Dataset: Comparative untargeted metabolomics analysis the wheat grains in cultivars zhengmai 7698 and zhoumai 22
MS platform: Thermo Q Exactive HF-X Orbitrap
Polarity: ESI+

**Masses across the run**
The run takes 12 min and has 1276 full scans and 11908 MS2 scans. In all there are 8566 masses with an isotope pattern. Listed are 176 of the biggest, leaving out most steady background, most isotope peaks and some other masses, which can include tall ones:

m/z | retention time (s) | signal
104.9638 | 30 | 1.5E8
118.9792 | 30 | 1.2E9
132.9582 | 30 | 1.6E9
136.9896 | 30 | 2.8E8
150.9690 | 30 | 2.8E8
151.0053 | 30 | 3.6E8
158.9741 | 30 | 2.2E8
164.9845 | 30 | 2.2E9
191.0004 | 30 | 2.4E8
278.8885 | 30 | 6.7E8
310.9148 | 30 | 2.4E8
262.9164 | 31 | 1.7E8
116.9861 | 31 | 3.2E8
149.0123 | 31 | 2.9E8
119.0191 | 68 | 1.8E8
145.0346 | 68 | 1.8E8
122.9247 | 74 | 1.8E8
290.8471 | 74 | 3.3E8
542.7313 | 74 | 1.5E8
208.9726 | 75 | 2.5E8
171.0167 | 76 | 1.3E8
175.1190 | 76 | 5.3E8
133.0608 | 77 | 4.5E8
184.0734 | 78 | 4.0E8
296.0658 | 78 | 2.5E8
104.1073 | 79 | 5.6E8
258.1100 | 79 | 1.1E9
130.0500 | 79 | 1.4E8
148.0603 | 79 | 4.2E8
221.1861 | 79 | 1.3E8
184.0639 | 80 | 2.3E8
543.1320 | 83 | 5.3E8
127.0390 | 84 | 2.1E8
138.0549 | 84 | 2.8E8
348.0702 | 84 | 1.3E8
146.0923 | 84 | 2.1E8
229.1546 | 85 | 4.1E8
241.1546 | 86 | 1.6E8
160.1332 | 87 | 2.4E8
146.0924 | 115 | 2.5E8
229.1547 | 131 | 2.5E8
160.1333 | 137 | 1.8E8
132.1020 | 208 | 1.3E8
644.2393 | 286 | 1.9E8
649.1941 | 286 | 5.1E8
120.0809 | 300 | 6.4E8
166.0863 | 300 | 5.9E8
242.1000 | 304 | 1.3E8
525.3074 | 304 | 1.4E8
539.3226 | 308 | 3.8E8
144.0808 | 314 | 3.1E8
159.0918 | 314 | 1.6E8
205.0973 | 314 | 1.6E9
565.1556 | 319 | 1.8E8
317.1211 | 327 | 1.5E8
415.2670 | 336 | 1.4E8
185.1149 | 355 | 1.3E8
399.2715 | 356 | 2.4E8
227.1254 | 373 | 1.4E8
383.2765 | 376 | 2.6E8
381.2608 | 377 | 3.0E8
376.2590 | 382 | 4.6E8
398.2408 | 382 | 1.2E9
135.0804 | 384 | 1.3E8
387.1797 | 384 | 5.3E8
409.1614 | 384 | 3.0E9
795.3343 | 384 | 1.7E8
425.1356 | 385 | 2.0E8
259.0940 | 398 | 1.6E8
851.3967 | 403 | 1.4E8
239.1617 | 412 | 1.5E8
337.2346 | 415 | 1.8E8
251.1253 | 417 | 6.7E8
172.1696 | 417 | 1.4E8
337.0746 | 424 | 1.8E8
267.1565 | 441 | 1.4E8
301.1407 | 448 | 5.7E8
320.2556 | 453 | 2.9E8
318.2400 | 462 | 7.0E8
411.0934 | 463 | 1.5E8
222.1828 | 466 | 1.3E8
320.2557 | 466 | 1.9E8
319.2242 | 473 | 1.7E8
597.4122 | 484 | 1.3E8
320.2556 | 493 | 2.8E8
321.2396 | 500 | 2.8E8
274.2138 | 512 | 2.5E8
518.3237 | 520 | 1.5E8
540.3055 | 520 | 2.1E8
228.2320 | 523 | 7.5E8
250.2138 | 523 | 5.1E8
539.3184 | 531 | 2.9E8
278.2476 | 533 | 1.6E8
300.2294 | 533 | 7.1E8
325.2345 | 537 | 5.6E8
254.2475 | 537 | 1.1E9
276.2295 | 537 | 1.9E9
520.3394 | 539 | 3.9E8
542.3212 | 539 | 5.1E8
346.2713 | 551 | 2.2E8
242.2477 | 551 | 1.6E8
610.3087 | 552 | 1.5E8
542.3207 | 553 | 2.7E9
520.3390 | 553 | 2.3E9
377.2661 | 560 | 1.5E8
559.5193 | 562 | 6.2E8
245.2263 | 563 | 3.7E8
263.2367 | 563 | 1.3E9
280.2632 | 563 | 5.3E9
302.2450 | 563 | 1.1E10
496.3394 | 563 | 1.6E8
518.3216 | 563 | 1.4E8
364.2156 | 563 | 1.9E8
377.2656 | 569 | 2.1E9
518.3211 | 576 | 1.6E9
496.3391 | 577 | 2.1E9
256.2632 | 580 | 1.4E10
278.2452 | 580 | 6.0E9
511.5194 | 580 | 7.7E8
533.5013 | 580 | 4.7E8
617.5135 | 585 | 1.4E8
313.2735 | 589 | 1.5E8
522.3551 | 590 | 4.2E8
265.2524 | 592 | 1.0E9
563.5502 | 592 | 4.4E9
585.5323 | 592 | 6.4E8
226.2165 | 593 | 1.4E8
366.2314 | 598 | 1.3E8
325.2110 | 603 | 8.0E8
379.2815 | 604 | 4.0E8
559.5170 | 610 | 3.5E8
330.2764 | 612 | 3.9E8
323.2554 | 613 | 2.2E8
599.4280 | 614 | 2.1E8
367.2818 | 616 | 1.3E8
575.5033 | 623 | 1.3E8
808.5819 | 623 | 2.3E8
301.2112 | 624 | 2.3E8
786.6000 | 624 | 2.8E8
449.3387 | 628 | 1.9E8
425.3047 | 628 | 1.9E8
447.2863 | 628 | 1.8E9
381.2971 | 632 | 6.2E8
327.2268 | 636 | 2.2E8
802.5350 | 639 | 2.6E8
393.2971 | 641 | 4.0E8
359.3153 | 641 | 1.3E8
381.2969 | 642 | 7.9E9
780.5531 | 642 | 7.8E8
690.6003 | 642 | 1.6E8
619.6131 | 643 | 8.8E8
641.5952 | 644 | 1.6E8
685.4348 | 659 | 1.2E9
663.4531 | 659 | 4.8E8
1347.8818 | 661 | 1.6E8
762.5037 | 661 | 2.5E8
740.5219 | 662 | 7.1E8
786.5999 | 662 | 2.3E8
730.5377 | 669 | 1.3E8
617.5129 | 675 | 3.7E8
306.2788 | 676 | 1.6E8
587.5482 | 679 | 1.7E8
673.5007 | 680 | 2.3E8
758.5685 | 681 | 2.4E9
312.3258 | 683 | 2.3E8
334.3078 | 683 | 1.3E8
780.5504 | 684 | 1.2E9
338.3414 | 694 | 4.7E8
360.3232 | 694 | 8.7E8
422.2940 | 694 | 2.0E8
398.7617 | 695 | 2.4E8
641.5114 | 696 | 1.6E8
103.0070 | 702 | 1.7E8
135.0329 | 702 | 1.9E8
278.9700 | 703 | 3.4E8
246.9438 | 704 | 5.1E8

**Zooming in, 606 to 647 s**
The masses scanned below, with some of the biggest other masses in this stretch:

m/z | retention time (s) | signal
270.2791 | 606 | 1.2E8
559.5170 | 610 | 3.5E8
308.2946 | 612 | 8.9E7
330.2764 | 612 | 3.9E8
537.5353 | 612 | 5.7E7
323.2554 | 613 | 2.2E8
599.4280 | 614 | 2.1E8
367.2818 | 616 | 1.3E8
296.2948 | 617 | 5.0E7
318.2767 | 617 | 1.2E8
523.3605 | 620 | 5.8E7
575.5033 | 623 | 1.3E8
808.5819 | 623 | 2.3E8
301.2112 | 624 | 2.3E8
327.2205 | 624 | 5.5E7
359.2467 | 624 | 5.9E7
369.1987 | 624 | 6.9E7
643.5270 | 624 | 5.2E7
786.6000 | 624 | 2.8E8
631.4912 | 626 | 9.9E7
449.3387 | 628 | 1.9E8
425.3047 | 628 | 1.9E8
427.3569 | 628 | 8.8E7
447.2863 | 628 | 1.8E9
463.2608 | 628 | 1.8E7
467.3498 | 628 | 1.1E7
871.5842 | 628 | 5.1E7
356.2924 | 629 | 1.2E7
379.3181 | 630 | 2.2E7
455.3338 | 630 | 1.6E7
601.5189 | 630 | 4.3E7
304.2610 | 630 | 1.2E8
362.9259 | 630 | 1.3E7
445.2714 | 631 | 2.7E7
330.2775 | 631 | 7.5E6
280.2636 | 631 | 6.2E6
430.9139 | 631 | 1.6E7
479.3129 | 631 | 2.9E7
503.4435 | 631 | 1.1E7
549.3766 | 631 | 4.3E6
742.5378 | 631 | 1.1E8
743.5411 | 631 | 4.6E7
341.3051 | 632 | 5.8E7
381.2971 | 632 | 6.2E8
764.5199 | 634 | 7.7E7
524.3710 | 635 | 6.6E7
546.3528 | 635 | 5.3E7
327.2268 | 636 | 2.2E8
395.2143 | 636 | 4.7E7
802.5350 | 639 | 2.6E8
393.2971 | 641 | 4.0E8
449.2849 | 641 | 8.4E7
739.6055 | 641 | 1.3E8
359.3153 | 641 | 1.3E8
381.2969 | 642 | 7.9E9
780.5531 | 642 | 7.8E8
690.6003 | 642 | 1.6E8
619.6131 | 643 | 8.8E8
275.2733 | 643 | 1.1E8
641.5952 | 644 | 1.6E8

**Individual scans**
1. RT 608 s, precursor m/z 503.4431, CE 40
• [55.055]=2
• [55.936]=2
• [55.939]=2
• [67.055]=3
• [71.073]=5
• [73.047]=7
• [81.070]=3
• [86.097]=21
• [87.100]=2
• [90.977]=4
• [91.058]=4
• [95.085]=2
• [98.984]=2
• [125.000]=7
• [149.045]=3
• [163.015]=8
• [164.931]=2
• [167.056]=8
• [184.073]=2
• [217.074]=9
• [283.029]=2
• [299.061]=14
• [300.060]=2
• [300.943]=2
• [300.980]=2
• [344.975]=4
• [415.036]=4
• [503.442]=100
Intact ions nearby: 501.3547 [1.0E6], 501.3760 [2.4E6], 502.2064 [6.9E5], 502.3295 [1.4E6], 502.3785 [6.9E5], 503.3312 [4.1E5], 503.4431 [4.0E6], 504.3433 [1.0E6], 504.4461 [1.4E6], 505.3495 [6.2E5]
Fragments with one fitting formula: 95.085 C7H11+, 86.097 C5H12N+, 81.070 C6H9+, 67.055 C5H7+, 55.055 C4H7+.

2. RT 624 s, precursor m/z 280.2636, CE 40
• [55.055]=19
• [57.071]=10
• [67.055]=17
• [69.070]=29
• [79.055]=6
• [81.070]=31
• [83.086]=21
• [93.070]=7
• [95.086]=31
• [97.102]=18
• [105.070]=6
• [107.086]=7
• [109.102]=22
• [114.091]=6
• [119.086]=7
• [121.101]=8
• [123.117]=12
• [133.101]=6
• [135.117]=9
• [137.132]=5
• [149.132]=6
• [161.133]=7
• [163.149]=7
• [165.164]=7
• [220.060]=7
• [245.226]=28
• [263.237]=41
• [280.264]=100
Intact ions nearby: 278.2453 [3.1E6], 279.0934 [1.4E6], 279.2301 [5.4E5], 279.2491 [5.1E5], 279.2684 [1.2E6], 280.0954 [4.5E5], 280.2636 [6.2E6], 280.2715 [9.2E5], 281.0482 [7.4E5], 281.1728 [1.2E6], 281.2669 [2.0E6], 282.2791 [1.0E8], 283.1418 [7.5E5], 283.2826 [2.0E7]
Tentatively the lipid FA 18:2 amide (C18H33NO, [M+H]+). Confidence 0.51.
Peaks: 280.264 C18H34NO+ (precursor); 263.237 C18H31O+ loss of NH3; 245.226 C18H29+ loss of H2O + NH3; 165.164 C12H21+; 163.149 C12H19+; 149.132 C11H17+; 137.132 C10H17+; 135.117 C10H15+; 133.101 C10H13+; 123.117 C9H15+; 121.101 C9H13+; 119.086 C9H11+; 114.091 C6H12NO+; 109.102 C8H13+; 107.086 C8H11+; 105.070 C8H9+; 97.102 C7H13+; 95.086 C7H11+; 93.070 C7H9+; 83.086 C6H11+; 81.070 C6H9+; 79.055 C6H7+; 69.070 C5H9+; 67.055 C5H7+; 57.071 C4H9+; 55.055 C4H7+

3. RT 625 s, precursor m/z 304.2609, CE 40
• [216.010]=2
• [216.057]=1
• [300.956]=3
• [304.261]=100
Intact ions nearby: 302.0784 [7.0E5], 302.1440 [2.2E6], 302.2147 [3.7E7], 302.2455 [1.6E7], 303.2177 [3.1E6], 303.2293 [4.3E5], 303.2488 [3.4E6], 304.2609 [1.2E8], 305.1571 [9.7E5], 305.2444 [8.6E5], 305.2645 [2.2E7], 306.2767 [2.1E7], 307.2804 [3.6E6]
Ion formula probably C18H35NNaO+. Possibly formed in the source.

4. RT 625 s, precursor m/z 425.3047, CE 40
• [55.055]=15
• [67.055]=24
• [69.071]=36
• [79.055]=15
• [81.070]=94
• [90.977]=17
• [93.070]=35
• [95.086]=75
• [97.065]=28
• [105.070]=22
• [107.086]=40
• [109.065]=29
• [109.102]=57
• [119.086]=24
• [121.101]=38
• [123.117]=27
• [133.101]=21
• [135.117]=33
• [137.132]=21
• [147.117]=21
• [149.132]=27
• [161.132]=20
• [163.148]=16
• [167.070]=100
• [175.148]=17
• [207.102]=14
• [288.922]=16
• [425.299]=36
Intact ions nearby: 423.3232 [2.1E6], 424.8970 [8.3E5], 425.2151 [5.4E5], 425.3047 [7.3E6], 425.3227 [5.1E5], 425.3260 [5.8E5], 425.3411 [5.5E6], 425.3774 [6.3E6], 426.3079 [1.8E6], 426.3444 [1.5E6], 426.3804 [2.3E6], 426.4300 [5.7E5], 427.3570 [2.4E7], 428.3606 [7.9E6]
Ion C28H41O3+, likely [M+H]+ of C28H40O3; structure open. Confidence 0.90. Class: Prenol lipids. The spectrum may be mixed.
Possible structures for C28H40O3 [M+H]+ (probability): COC1=CC(=O)C(C)=C(CC=C(C)CCC=C(C)CCC=C(C)CCC=C(C)C)C1=O (0.45); COC1=CC(=O)C(CC=C(C)CCC=C(C)CCC=C(C)CCC=C(C)C)=C(C)C1=O (in silico) (0.03); other (0.52)
Peaks: 207.102 C12H15O3+; 175.148 C13H19+; 167.070 C9H11O3+; 163.148 C12H19+; 161.132 C12H17+; 149.132 C11H17+; 147.117 C11H15+; 137.132 C10H17+; 135.117 C10H15+; 133.101 C10H13+; 123.117 C9H15+; 121.101 C9H13+; 119.086 C9H11+; 109.102 C8H13+; 109.065 C7H9O+; 107.086 C8H11+; 105.070 C8H9+; 97.065 C6H9O+; 95.086 C7H11+; 93.070 C7H9+; 81.070 C6H9+; 79.055 C6H7+; 69.071 C5H9+; 67.055 C5H7+; 55.055 C4H7+

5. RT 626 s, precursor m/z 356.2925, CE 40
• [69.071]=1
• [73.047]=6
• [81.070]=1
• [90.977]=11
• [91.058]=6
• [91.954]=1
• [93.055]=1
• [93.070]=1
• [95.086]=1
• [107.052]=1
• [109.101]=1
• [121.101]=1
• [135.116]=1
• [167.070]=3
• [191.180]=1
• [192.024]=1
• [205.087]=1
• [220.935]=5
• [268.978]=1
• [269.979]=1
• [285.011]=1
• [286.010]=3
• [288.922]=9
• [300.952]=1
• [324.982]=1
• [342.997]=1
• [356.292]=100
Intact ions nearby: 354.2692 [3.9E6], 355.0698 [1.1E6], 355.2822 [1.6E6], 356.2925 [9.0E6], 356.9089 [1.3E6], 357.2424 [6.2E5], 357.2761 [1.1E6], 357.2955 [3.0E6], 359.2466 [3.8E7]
Ion formula C22H39NNaO+; adduct and structure open. This ion alone may not settle the call.

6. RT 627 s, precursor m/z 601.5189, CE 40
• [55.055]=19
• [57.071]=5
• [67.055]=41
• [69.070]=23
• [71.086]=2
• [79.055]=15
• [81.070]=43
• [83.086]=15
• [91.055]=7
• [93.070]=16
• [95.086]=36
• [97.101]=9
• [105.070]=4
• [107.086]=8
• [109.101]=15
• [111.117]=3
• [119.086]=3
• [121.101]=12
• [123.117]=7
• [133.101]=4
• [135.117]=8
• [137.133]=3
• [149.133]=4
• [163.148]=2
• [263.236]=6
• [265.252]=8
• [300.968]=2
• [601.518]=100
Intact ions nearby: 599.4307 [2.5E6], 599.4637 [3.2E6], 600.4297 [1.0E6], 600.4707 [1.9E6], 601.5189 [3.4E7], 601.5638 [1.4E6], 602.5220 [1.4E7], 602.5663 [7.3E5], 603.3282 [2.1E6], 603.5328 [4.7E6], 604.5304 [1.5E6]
Ion formula C39H69O4+; adduct and structure open. Confidence 0.99.
Peaks: 601.518 C39H69O4+ (precursor); 265.252 C18H33O+; 163.148 C12H19+; 149.133 C11H17+; 137.133 C10H17+; 135.117 C10H15+; 133.101 C10H13+; 123.117 C9H15+; 121.101 C9H13+; 119.086 C9H11+; 111.117 C8H15+; 109.101 C8H13+; 107.086 C8H11+; 105.070 C8H9+; 97.101 C7H13+; 95.086 C7H11+; 93.070 C7H9+; 91.055 C7H7+; 83.086 C6H11+; 81.070 C6H9+; 79.055 C6H7+; 71.086 C5H11+; 69.070 C5H9+; 67.055 C5H7+; 57.071 C4H9+; 55.055 C4H7+

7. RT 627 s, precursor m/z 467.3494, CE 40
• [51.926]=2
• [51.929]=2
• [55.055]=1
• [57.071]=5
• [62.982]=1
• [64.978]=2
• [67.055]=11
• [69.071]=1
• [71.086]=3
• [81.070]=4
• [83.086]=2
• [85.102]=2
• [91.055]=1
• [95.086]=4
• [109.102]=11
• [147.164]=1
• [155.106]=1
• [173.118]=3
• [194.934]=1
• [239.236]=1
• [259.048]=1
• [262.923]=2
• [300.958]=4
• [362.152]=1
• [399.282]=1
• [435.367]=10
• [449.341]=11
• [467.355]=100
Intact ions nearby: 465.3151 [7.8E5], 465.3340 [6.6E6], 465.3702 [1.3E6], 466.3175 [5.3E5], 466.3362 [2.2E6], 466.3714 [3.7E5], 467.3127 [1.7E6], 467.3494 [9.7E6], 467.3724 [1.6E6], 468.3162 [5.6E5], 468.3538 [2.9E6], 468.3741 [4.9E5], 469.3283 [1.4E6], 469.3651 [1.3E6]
Mass differences fit H2O to 449.341. Ranked ion formulas (unconfirmed): C24H52O6P+ 0.72; C29H48NaO3+ 0.14. If right, neutral C24H51O6P, [M+H]+. Under C24H52O6P+: assigned product ions: 449.341 C24H50O5P+, 173.118 C9H17O3+, 155.106 C9H15O2+, 109.102 C8H13+, 95.086 C7H11+, 91.055 C7H7+, 85.102 C6H13+, 83.086 C6H11+, 81.070 C6H9+, 71.086 C5H11+, 69.071 C5H9+, 67.055 C5H7+, 57.071 C4H9+, 55.055 C4H7+.

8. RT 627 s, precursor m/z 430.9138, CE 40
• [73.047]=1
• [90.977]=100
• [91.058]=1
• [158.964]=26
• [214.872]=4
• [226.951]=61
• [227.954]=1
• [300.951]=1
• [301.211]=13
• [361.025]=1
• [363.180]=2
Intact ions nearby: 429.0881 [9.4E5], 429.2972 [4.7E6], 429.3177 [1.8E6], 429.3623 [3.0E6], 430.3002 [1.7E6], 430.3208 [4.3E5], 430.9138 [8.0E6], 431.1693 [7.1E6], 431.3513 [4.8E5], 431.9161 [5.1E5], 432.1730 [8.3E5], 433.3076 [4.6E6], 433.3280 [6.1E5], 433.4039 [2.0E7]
Reads as salt cluster ion. Confidence 0.80. The spectrum may be mixed.

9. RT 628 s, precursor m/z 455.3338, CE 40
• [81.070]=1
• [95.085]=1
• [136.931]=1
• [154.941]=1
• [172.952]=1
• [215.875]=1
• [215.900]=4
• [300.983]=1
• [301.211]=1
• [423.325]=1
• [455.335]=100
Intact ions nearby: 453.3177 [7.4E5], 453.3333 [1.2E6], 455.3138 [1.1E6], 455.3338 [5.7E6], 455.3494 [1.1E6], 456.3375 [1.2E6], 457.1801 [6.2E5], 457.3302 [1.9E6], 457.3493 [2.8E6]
Fragments with one fitting formula: 95.085 C7H11+, 81.070 C6H9+.

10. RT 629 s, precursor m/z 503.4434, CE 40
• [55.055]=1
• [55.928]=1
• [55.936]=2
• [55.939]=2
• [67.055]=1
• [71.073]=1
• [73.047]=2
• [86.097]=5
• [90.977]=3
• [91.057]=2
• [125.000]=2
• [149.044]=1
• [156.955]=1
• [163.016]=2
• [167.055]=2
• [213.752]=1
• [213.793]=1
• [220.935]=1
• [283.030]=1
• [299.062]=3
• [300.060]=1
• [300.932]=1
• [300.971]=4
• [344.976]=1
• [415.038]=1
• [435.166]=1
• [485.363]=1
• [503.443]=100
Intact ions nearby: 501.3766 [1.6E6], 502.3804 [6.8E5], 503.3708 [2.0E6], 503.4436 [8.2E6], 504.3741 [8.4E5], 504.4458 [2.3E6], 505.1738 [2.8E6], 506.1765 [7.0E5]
Reads as siloxane background ion. This scan alone may not settle the call. Confidence 0.93.

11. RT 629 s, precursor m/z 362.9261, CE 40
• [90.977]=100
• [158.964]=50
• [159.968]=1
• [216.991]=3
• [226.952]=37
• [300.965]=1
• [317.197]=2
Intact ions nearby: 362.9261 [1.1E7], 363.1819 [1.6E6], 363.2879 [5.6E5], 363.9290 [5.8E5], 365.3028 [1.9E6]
Reads as salt cluster ion. Confidence 0.80.

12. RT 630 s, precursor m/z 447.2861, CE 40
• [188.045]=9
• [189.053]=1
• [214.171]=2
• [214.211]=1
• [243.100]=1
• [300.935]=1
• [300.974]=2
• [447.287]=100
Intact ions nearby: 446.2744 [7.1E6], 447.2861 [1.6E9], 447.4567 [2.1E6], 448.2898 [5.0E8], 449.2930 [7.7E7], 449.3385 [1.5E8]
Appears at about the same time as scan 4, and together they fit one molecule, C28H40O3, as [M+H]+ there and [M+Na]+ here. The ion is then C28H40NaO3+.
Possible structures for C28H40O3 [M+Na]+ (probability): COC1=CC(=O)C(C)=C(CC=C(C)CCC=C(C)CCC=C(C)CCC=C(C)C)C1=O (0.26); other (0.74)
Peaks: 447.287 C28H40NaO3+ (precursor); 243.100 C13H16NaO3+; 189.053 C9H10NaO3+; 188.045 C9H9NaO3+•

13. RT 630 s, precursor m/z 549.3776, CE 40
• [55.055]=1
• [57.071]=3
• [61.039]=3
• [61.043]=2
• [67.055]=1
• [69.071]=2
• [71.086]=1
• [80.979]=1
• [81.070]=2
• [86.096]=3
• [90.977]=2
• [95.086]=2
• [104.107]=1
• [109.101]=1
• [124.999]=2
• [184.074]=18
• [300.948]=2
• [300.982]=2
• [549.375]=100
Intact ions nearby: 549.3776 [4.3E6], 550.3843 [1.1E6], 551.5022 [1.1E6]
Fragments with one fitting formula: 104.107 C5H14NO+, 95.086 C7H11+, 86.096 C5H12N+, 81.070 C6H9+, 71.086 C5H11+, 69.071 C5H9+, 67.055 C5H7+, 57.071 C4H9+, 55.055 C4H7+.

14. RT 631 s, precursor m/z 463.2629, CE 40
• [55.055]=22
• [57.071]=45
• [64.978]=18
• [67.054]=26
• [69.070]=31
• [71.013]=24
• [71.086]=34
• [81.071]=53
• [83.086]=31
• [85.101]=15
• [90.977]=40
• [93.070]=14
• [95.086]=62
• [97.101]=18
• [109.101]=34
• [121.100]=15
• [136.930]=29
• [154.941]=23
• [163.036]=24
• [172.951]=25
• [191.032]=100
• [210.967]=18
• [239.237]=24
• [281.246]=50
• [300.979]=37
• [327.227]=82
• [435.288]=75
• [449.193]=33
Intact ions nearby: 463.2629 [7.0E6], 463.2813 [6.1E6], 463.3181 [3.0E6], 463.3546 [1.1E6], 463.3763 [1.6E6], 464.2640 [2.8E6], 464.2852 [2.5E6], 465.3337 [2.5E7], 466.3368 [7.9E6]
Comes out with scan 4, and the two masses fit one molecule, C28H40O3, as [M+H]+ there and [M+K]+ here. Without that clue: Fragments with one fitting formula: 97.101 C7H13+, 95.086 C7H11+, 93.070 C7H9+, 85.101 C6H13+, 83.086 C6H11+, 81.071 C6H9+, 71.086 C5H11+, 71.013 C3H3O2+, 69.070 C5H9+, 67.054 C5H7+, 57.071 C4H9+, 55.055 C4H7+. The spectrum may be mixed.

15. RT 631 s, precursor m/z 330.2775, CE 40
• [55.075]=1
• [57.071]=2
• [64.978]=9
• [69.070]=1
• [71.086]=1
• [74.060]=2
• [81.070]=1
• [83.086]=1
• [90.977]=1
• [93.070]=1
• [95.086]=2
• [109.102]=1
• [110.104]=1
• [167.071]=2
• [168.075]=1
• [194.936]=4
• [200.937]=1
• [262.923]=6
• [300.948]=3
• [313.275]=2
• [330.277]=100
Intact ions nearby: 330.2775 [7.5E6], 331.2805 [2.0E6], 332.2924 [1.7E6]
Fragments with one fitting formula: 109.102 C8H13+, 95.086 C7H11+, 93.070 C7H9+, 83.086 C6H11+, 81.070 C6H9+, 74.060 C3H8NO+, 71.086 C5H11+, 69.070 C5H9+, 57.071 C4H9+.

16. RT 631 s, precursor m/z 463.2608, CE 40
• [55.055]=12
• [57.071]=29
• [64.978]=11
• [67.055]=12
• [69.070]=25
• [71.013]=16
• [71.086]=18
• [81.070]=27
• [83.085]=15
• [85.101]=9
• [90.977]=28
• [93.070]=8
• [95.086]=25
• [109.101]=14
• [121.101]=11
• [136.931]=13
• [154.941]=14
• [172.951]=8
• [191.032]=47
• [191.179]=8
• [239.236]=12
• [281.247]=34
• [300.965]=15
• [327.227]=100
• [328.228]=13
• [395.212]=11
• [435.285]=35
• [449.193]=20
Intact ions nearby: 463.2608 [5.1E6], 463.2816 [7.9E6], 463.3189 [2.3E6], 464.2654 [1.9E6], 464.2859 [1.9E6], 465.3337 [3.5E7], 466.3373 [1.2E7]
Comes out with scan 4, and together they fit one molecule, C28H40O3, as [M+H]+ there and [M+K]+ here. The ion is then C28H40KO3+.

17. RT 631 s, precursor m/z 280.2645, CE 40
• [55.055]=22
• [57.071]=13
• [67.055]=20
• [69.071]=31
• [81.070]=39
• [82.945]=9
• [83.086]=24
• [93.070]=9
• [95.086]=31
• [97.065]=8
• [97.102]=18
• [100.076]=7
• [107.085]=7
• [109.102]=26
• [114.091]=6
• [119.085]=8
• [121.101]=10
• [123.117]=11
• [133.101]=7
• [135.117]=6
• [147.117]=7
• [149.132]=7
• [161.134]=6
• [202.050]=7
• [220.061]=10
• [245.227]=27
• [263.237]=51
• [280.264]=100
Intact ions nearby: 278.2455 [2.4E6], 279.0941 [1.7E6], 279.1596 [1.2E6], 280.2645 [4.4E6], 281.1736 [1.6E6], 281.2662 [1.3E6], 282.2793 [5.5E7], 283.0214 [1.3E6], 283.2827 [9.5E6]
Tentatively the lipid FA 18:2 amide (C18H33NO, [M+H]+). Confidence 0.50.
Peaks: 280.264 C18H34NO+ (precursor); 263.237 C18H31O+ loss of NH3; 245.227 C18H29+ loss of H2O + NH3; 149.132 C11H17+; 147.117 C11H15+; 135.117 C10H15+; 133.101 C10H13+; 123.117 C9H15+; 121.101 C9H13+; 119.085 C9H11+; 114.091 C6H12NO+; 109.102 C8H13+; 107.085 C8H11+; 100.076 C5H10NO+; 97.102 C7H13+; 97.065 C6H9O+; 95.086 C7H11+; 93.070 C7H9+; 83.086 C6H11+; 81.070 C6H9+; 69.071 C5H9+; 67.055 C5H7+; 57.071 C4H9+; 55.055 C4H7+

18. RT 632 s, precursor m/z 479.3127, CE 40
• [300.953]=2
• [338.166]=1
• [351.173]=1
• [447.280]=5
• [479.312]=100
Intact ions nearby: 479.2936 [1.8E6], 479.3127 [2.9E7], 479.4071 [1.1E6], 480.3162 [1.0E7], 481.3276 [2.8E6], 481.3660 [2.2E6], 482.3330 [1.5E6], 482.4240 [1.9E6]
Ion formula probably C24H48O7P+. This ion alone may not settle the call.

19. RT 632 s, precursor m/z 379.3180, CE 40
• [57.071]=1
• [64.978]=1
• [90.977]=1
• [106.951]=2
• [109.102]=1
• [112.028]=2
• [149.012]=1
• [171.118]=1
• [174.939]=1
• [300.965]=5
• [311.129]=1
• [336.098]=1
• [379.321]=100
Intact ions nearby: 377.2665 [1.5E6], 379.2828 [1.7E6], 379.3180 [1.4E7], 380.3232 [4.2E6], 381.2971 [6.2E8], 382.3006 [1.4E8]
Fragments with one fitting formula: 109.102 C8H13+, 57.071 C4H9+.

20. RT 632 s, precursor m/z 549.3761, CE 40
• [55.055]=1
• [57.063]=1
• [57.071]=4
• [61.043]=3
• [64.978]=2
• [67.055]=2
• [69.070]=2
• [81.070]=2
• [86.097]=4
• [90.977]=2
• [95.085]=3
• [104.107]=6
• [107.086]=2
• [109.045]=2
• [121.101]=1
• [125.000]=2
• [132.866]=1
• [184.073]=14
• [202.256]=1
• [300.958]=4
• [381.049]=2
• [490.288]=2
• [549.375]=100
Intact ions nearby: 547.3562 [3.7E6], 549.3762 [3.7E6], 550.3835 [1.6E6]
Fragments with one fitting formula: 107.086 C8H11+, 104.107 C5H14NO+, 95.085 C7H11+, 86.097 C5H12N+, 81.070 C6H9+, 69.070 C5H9+, 67.055 C5H7+, 57.071 C4H9+, 55.055 C4H7+. Commonly read as 104.107 (choline), though other structures fit.

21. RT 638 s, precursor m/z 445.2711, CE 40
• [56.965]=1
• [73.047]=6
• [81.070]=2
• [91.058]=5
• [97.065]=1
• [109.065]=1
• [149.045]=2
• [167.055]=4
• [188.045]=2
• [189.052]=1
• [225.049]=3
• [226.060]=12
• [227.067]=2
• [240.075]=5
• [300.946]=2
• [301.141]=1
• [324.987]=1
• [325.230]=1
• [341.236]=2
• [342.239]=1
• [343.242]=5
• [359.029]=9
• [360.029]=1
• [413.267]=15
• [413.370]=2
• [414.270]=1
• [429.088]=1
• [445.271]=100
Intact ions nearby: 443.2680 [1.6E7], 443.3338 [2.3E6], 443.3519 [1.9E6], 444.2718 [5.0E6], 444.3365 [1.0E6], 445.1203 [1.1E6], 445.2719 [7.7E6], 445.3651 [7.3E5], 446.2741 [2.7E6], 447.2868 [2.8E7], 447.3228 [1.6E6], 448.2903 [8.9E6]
Ion C28H38NaO3+, likely [M+Na]+ of C28H38O3; structure open.

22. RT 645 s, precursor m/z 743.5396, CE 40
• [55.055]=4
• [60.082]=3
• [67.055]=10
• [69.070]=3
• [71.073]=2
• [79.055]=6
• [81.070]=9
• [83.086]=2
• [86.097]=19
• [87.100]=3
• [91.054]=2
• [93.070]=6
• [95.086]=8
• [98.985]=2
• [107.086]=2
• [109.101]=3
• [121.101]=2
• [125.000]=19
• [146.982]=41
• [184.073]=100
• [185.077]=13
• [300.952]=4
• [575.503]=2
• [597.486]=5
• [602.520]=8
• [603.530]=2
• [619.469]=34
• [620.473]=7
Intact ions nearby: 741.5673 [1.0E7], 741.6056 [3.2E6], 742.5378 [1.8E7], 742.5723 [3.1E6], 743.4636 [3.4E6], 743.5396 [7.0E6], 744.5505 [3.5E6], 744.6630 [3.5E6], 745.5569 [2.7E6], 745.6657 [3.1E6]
Ion formula probably C41H77NO8P+. What was isolated is the M+1 isotope of that ion. Confidence 0.76.

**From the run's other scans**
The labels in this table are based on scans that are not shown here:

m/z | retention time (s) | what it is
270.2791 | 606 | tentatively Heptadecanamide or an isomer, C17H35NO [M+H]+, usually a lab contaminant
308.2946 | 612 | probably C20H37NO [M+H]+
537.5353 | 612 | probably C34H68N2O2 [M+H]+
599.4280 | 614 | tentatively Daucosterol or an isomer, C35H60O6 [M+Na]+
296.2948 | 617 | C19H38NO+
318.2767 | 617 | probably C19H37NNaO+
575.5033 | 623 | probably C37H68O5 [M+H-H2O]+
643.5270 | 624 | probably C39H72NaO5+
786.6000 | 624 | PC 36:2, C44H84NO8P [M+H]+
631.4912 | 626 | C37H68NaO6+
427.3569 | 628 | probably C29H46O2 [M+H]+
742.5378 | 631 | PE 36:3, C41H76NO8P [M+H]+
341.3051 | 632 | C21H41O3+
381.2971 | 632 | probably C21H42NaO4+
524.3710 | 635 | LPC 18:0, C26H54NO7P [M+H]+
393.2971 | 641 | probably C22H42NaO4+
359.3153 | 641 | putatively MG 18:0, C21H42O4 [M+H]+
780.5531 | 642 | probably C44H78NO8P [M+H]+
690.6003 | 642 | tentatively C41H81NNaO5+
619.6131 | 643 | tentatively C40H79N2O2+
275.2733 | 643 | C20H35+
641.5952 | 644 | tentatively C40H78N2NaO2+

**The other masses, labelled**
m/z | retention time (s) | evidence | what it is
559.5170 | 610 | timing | probably [M+Na]+ of the molecule that gives 537.5353 (C34H68N2O2)
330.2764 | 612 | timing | probably [M+Na]+ of the molecule that gives 308.2946 (C20H37NO)
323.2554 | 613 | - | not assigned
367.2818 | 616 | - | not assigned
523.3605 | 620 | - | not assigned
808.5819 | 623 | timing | probably [M+Na]+ of the molecule that gives 786.6000 (PC 36:2)
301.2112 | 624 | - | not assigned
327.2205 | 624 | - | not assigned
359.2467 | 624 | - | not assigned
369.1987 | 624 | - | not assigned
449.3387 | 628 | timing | probably [M+Na]+ of the molecule that gives 427.3569 (C29H46O2)
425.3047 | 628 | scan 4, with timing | probably [M+H]+ of the molecule that gives 447.2863 (C28H40O3)
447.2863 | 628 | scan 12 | probably C28H40O3 [M+Na]+
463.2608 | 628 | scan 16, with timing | probably [M+K]+ of the molecule that gives 447.2863 (C28H40O3)
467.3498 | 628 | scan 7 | not assigned
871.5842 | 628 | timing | probably [2M+Na]+ of the molecule that gives 447.2863 (C28H40O3)
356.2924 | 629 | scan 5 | probably C22H39NNaO+
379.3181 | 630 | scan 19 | not assigned
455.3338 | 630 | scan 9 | not assigned
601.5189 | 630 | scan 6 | C39H69O4+
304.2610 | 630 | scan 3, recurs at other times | tentatively C18H35NNaO+ (perhaps background, or a peak's tail)
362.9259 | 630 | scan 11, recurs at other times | probably a salt cluster ion (perhaps background, or a peak's tail)
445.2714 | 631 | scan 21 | probably C28H38O3 [M+Na]+
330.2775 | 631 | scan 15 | not assigned
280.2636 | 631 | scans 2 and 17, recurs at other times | tentatively FA 18:2 amide, C18H33NO [M+H]+ (perhaps background, or a peak's tail)
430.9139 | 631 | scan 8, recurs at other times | probably a salt cluster ion (perhaps background, or a peak's tail)
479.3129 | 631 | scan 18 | tentatively C24H48O7P+
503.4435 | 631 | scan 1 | not assigned
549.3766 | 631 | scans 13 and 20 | not assigned
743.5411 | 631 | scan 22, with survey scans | probably an isotope peak of 742.5378
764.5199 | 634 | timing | probably [M+Na]+ of the molecule that gives 742.5378 (PE 36:3)
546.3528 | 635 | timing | probably [M+Na]+ of the molecule that gives 524.3710 (LPC 18:0)
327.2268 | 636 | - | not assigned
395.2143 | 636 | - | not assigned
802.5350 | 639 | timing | probably [M+Na]+ of the molecule that gives 780.5531 (C44H78NO8P)
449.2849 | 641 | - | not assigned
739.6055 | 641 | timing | probably [2M+Na]+ of the molecule that gives 359.3153 (putatively MG 18:0)
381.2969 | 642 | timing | probably [M+Na]+ of the molecule that gives 359.3153 (putatively MG 18:0)

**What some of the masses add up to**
- At 612 s, 2 masses probably come from one molecule, C20H37NO: 308.2946 [M+H]+ and 330.2764 [M+Na]+.
- At 612 s, 2 masses probably come from one molecule, C34H68N2O2: 537.5353 [M+H]+ and 559.5170 [M+Na]+.
- At 624 s, 2 masses probably come from one molecule, PC 36:2 (C44H84NO8P): 786.6000 [M+H]+ and 808.5819 [M+Na]+.
- At 628 s, 4 masses probably come from one molecule, C28H40O3: 447.2863 [M+Na]+, 425.3047 [M+H]+, 463.2608 [M+K]+ and 871.5842 [2M+Na]+.
- At 628 s, 2 masses probably come from one molecule, C29H46O2: 427.3569 [M+H]+ and 449.3387 [M+Na]+.
- At 631 s, 2 masses probably come from one molecule, PE 36:3 (C41H76NO8P): 742.5378 [M+H]+ and 764.5199 [M+Na]+.
- At 635 s, 2 masses probably come from one molecule, LPC 18:0 (C26H54NO7P): 524.3710 [M+H]+ and 546.3528 [M+Na]+.
- At 641 s, 3 masses probably come from one molecule, putatively MG 18:0 (C21H42O4): 359.3153 [M+H]+, 381.2969 [M+Na]+ and 739.6055 [2M+Na]+.
- At 642 s, 2 masses probably come from one molecule, C44H78NO8P: 780.5531 [M+H]+ and 802.5350 [M+Na]+.